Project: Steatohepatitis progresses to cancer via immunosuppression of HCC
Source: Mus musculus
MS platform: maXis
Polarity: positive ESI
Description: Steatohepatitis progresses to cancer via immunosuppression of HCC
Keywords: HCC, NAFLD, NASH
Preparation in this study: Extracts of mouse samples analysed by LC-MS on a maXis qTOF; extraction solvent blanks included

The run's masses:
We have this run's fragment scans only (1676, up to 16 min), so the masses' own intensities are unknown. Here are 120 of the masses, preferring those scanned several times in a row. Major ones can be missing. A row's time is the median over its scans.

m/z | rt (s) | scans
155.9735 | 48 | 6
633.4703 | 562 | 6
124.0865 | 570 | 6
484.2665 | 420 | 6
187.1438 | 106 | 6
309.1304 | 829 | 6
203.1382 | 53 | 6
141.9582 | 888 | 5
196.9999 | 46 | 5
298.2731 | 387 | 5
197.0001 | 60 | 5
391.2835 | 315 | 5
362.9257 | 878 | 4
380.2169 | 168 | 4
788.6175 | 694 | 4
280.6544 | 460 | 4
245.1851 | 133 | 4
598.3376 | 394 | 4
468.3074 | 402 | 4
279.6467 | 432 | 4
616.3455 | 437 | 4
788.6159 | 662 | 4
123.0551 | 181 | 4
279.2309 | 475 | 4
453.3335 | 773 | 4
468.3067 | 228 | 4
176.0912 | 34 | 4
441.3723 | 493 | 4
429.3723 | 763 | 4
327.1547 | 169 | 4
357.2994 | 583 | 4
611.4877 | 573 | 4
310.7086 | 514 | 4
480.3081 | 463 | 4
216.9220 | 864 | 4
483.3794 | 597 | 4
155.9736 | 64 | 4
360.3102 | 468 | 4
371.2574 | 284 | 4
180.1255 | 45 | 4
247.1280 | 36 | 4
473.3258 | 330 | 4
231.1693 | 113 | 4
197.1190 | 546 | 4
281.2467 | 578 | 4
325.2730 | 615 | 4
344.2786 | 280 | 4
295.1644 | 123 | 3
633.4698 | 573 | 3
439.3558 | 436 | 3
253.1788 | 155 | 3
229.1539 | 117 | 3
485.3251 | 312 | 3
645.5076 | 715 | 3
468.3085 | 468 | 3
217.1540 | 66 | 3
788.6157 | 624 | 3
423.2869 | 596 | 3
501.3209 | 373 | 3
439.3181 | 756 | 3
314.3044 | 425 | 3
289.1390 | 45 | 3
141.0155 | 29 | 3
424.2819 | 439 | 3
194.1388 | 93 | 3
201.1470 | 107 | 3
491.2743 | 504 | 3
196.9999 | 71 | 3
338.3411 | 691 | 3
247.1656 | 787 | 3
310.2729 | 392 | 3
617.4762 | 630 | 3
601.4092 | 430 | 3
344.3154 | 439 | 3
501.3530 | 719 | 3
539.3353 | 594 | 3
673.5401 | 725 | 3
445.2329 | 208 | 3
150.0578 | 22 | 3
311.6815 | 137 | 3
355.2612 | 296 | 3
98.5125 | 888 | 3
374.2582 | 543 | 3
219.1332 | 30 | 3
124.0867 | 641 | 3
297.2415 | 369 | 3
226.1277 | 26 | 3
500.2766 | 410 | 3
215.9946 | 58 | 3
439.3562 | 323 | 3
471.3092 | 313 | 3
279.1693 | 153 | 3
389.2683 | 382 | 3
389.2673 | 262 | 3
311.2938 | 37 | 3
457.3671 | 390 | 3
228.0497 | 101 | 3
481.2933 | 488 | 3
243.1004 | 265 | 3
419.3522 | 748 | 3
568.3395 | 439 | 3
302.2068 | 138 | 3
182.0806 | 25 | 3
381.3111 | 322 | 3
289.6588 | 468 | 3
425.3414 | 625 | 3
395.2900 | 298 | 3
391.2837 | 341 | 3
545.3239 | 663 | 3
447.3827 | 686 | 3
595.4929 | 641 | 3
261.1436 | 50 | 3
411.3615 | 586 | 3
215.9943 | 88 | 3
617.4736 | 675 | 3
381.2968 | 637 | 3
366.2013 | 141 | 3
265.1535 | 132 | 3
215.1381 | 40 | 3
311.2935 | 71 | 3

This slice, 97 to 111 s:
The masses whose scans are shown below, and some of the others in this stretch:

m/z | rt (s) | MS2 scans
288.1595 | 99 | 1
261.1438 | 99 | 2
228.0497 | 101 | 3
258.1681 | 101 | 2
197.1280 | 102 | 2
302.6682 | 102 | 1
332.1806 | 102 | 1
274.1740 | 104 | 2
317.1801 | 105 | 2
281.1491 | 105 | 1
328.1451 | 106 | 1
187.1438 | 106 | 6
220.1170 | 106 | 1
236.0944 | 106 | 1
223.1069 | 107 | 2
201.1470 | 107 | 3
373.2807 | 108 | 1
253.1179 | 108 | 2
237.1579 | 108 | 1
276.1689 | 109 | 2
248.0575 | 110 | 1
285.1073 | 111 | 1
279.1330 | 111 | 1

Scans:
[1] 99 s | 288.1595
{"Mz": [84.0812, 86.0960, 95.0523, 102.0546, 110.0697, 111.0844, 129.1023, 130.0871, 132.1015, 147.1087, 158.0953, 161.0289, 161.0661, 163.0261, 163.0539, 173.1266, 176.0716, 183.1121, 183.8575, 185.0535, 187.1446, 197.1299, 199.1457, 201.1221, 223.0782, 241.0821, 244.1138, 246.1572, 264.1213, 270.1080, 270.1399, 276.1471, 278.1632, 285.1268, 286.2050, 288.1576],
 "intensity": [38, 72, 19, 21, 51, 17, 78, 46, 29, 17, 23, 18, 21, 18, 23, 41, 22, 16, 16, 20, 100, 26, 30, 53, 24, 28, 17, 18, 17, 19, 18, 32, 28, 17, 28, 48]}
Tentative composition C17H22NO3+. Some main peaks are unassigned, so the spectrum may be mixed.

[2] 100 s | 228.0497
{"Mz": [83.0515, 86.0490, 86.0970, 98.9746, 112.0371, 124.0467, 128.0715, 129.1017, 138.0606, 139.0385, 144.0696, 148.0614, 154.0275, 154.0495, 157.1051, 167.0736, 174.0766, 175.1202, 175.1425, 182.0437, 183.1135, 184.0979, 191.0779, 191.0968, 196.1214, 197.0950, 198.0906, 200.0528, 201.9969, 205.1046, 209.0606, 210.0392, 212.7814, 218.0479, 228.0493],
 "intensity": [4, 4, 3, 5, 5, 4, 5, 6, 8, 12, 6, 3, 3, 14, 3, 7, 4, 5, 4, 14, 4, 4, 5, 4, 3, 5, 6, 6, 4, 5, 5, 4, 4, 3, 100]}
The ion is C9H10NO6+.

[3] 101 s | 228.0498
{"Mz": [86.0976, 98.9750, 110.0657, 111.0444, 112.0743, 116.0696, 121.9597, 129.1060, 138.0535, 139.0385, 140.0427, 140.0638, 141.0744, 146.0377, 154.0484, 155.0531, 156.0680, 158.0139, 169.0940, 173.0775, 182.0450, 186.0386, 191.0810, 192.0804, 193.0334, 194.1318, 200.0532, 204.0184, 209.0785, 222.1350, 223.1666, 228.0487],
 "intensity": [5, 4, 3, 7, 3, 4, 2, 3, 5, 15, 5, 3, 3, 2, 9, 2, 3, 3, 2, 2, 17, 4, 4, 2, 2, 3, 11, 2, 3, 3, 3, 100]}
Ion C9H10NO6+, likely [M+H]+ of C9H9NO6; structure open.

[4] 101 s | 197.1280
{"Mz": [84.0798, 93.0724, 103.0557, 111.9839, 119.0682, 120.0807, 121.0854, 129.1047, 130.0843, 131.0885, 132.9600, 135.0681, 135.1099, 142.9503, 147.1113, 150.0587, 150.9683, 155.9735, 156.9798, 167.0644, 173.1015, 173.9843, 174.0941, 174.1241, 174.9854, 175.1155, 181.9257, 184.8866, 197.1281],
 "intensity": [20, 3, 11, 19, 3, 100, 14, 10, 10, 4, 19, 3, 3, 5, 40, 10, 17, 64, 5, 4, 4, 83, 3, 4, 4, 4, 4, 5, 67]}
Tentative composition C10H17N2O2+. A better scan would help confirm this.

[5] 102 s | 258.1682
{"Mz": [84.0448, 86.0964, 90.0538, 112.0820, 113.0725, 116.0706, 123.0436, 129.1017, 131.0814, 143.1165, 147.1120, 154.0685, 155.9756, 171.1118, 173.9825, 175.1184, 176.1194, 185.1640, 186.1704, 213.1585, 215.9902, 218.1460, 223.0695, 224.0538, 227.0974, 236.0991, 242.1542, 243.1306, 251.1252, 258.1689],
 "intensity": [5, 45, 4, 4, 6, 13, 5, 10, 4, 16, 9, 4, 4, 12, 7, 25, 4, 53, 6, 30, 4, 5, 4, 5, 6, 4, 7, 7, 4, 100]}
By mass alone: 116.0706 C5H10NO2+, 90.0538 C3H8NO2+, 86.0964 C5H12N+.

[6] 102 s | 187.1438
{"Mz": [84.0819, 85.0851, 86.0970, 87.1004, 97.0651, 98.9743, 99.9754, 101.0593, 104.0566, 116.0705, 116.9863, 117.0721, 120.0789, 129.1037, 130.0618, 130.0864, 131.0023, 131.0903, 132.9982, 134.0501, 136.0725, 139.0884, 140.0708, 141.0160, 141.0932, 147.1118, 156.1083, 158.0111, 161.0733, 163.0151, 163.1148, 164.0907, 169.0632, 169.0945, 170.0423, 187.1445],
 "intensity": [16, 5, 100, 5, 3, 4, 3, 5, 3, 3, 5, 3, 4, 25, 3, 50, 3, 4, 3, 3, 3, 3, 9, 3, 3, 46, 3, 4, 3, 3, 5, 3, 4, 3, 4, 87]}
Ion C9H19N2O2+, likely [M+H]+ of C9H18N2O2; structure open. A better scan would help confirm this. Confidence 0.76.
Peaks:
- 86.0970 C5H12N+ (loss of C4H7NO2)
- 101.0593 C5H9O2+ (loss of C4H10N2)
- 130.0864 C6H12NO2+ (loss of C3H7N)
- 147.1118 C6H15N2O2+ (loss of C3H4)
- 187.1445 precursor

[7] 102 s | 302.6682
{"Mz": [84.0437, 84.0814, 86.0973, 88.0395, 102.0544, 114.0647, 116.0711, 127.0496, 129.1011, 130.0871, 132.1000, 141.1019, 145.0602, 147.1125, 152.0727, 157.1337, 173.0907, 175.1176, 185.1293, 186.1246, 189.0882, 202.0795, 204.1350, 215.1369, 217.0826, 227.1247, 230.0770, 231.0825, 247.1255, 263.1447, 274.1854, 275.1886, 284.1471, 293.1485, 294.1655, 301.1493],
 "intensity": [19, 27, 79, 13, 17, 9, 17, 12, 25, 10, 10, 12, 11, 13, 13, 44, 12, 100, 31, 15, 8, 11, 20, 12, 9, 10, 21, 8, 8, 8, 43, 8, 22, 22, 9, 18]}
By mass alone: 102.0544 C4H8NO2+, 88.0395 C3H6NO2+, 86.0973 C5H12N+, 84.0814 C5H10N+, 84.0437 C4H6NO+.

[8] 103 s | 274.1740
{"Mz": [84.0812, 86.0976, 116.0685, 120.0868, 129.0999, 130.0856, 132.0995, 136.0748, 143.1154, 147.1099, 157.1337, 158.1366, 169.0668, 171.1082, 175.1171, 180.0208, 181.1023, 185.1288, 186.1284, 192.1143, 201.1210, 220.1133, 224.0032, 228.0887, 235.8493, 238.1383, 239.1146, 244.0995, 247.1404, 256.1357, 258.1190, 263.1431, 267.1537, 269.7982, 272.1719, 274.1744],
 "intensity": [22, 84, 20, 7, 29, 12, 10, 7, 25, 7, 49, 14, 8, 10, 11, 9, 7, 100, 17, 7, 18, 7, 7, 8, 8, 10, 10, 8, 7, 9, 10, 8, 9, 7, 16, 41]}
Ion C12H24N3O4+, likely [M+H]+ of C12H23N3O4; structure open.

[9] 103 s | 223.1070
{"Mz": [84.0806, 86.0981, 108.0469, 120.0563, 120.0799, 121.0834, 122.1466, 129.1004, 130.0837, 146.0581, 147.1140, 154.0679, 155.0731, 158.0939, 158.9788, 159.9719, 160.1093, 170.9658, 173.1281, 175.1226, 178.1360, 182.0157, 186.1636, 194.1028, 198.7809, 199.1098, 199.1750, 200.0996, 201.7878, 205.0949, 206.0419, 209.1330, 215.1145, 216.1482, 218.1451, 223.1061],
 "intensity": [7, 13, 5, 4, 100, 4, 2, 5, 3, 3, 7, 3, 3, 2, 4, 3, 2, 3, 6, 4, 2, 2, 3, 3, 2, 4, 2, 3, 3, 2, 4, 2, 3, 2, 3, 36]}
Ion C11H15N2O3+, likely [M+H]+ of C11H14N2O3; structure open. Confidence 0.84. Likely class: Carboxylic acids and derivatives.
Peaks:
- 84.0806 C5H10N+ (loss of C6H5NO3)
- 120.0799 C8H10N+ (loss of C3H5NO3)
- 223.1061 precursor

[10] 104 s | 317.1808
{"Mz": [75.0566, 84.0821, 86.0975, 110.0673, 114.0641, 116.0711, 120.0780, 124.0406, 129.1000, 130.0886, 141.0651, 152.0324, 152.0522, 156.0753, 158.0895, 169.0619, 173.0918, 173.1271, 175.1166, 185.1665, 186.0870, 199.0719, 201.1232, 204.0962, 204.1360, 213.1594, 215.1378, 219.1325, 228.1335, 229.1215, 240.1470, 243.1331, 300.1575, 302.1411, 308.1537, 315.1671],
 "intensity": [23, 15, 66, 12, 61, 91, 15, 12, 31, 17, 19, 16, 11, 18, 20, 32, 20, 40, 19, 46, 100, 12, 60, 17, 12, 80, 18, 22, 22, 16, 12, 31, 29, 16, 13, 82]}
Ranked ion formulas (unconfirmed): C13H25N4O5+, score 0.56. The first would be C13H24N4O5 as [M+H]+. Assuming C13H25N4O5+: assigned product ions: 243.1331 C11H19N2O4+, 228.1335 C10H18N3O3+, 219.1325 C9H19N2O4+, 215.1378 C10H19N2O3+, 213.1594 C11H21N2O2+, 204.0962 C7H14N3O4+, 201.1232 C9H17N2O3+, 199.0719 C8H11N2O4+, 186.0870 C7H12N3O3+, 173.1271 C8H17N2O2+, 173.0918 C7H13N2O3+, 141.0651 C6H9N2O2+, 116.0711 C5H10NO2+.

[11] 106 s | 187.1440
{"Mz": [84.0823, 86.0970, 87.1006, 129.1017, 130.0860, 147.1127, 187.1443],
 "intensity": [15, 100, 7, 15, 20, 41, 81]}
Ion C9H19N2O2+, likely [M+H]+ of C9H18N2O2; structure open. Confidence 0.79.
Peaks:
- 86.0970 C5H12N+ (loss of C4H7NO2)
- 129.1017 C6H13N2O+ (loss of C3H6O)
- 130.0860 C6H12NO2+ (loss of C3H7N)
- 147.1127 C6H15N2O2+ (loss of C3H4)
- 187.1443 precursor

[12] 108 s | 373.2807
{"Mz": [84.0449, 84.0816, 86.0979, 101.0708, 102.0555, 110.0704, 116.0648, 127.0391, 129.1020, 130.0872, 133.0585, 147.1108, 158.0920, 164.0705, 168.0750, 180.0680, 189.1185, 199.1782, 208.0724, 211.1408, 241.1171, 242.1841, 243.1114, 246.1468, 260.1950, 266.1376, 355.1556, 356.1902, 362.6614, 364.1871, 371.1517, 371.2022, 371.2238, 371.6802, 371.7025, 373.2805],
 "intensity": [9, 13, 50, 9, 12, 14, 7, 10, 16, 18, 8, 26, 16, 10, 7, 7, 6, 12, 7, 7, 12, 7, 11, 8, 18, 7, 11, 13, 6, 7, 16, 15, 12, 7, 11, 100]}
Appears at about the same time as scan 6, and together they fit one molecule, C9H18N2O2, as [M+H]+ there and [2M+H]+ here. From this scan alone: By mass alone: 127.0391 C6H7O3+, 110.0704 C5H8N3+, 102.0555 C4H8NO2+, 101.0708 C4H9N2O+, 84.0816 C5H10N+, 84.0449 C4H6NO+.

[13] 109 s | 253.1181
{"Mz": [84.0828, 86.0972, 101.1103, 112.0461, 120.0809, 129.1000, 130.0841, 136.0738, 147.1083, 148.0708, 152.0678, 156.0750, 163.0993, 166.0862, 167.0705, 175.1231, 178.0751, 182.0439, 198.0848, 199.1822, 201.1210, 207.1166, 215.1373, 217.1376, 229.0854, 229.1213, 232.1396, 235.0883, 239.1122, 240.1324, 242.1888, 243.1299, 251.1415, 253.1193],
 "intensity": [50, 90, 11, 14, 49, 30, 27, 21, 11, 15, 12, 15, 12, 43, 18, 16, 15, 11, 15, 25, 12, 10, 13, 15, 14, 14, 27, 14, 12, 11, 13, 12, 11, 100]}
Ion C12H17N2O4+, likely [M+H]+ of C12H16N2O4; structure open.

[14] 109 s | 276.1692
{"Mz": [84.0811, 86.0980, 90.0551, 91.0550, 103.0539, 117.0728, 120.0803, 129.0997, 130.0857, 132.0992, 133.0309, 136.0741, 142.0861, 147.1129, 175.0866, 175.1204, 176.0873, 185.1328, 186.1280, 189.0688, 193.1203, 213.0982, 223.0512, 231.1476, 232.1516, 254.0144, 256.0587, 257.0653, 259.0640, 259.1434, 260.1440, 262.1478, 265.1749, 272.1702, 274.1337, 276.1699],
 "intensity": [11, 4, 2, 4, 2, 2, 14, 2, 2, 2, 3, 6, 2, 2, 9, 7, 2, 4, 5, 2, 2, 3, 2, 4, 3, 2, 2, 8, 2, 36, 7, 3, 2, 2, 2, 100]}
The ion is C15H22N3O2+. Confidence 0.92. Likely class: Carboxylic acids and derivatives. A better scan would help confirm this.
Candidates for C15H21N3O2 [M+H]+, with the chance of each:
- 3-(4-aminobutyl)-6-benzylpiperazine-2,5-dione, NCCCCC1NC(=O)C(Cc2ccccc2)NC1=O (18%)
- CC(C)C1(C)N=C(C(N)Cc2ccc(O)cc2)NC1=O (5%)
- other (77%)
Peaks:
- 84.0811 C5H10N+ (loss of C10H12N2O2)
- 90.0551 C3H8NO2+ (loss of C12H14N2)
- 91.0550 C7H7+ (loss of C8H15N3O2)
- 103.0539 C8H7+ (loss of C7H15N3O2)
- 120.0803 C8H10N+ (loss of C7H12N2O2)
- 130.0857 C6H12NO2+ (loss of C9H10N2)
- 142.0861 C7H12NO2+ (loss of C8H10N2)
- 147.1129 C6H15N2O2+ (loss of C9H7N)
- 175.0866 C10H11N2O+ (loss of C5H11NO)
- 185.1328 C14H17+ (loss of CH5N3O2)
- 186.1280 C13H16N+ (loss of C2H6N2O2)
- 231.1476 C14H19N2O+ (loss of CH3NO)
- 259.1434 C15H19N2O2+ (loss of NH3)
- 276.1699 precursor

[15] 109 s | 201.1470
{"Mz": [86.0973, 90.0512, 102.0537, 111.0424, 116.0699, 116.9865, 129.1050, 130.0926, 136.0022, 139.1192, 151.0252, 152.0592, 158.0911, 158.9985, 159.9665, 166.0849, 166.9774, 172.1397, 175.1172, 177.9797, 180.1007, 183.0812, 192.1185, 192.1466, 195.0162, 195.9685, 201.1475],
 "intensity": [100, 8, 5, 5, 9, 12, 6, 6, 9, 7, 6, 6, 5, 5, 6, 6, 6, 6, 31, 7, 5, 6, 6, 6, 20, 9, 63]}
No annotation.

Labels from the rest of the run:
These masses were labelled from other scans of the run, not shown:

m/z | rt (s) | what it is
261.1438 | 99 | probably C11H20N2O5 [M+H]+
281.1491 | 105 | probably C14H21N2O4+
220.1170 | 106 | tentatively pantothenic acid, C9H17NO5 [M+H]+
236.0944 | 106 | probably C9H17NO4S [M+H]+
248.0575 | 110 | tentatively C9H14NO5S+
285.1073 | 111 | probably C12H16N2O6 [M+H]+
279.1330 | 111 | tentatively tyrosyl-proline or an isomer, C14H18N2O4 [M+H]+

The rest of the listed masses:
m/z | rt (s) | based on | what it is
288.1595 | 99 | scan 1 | tentatively C17H22NO3+ (the spectrum may be mixed)
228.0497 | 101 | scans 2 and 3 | probably C9H9NO6 [M+H]+
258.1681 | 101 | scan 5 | unknown
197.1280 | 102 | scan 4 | tentatively C10H17N2O2+
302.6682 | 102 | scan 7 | unknown
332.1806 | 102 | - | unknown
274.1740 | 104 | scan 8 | probably C12H23N3O4 [M+H]+
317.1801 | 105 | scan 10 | unknown
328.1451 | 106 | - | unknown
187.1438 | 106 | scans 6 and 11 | probably C9H18N2O2 [M+H]+
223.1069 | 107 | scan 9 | probably C11H14N2O3 [M+H]+
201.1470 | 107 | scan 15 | unknown
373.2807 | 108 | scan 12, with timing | probably [2M+H]+ of the molecule that gives 187.1438 (C9H18N2O2)
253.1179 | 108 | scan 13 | probably C12H16N2O4 [M+H]+
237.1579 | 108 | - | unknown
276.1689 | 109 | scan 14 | probably C15H22N3O2+

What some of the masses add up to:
- At 106 s, 2 masses probably come from one molecule, C9H18N2O2: 187.1438 [M+H]+ and 373.2807 [2M+H]+.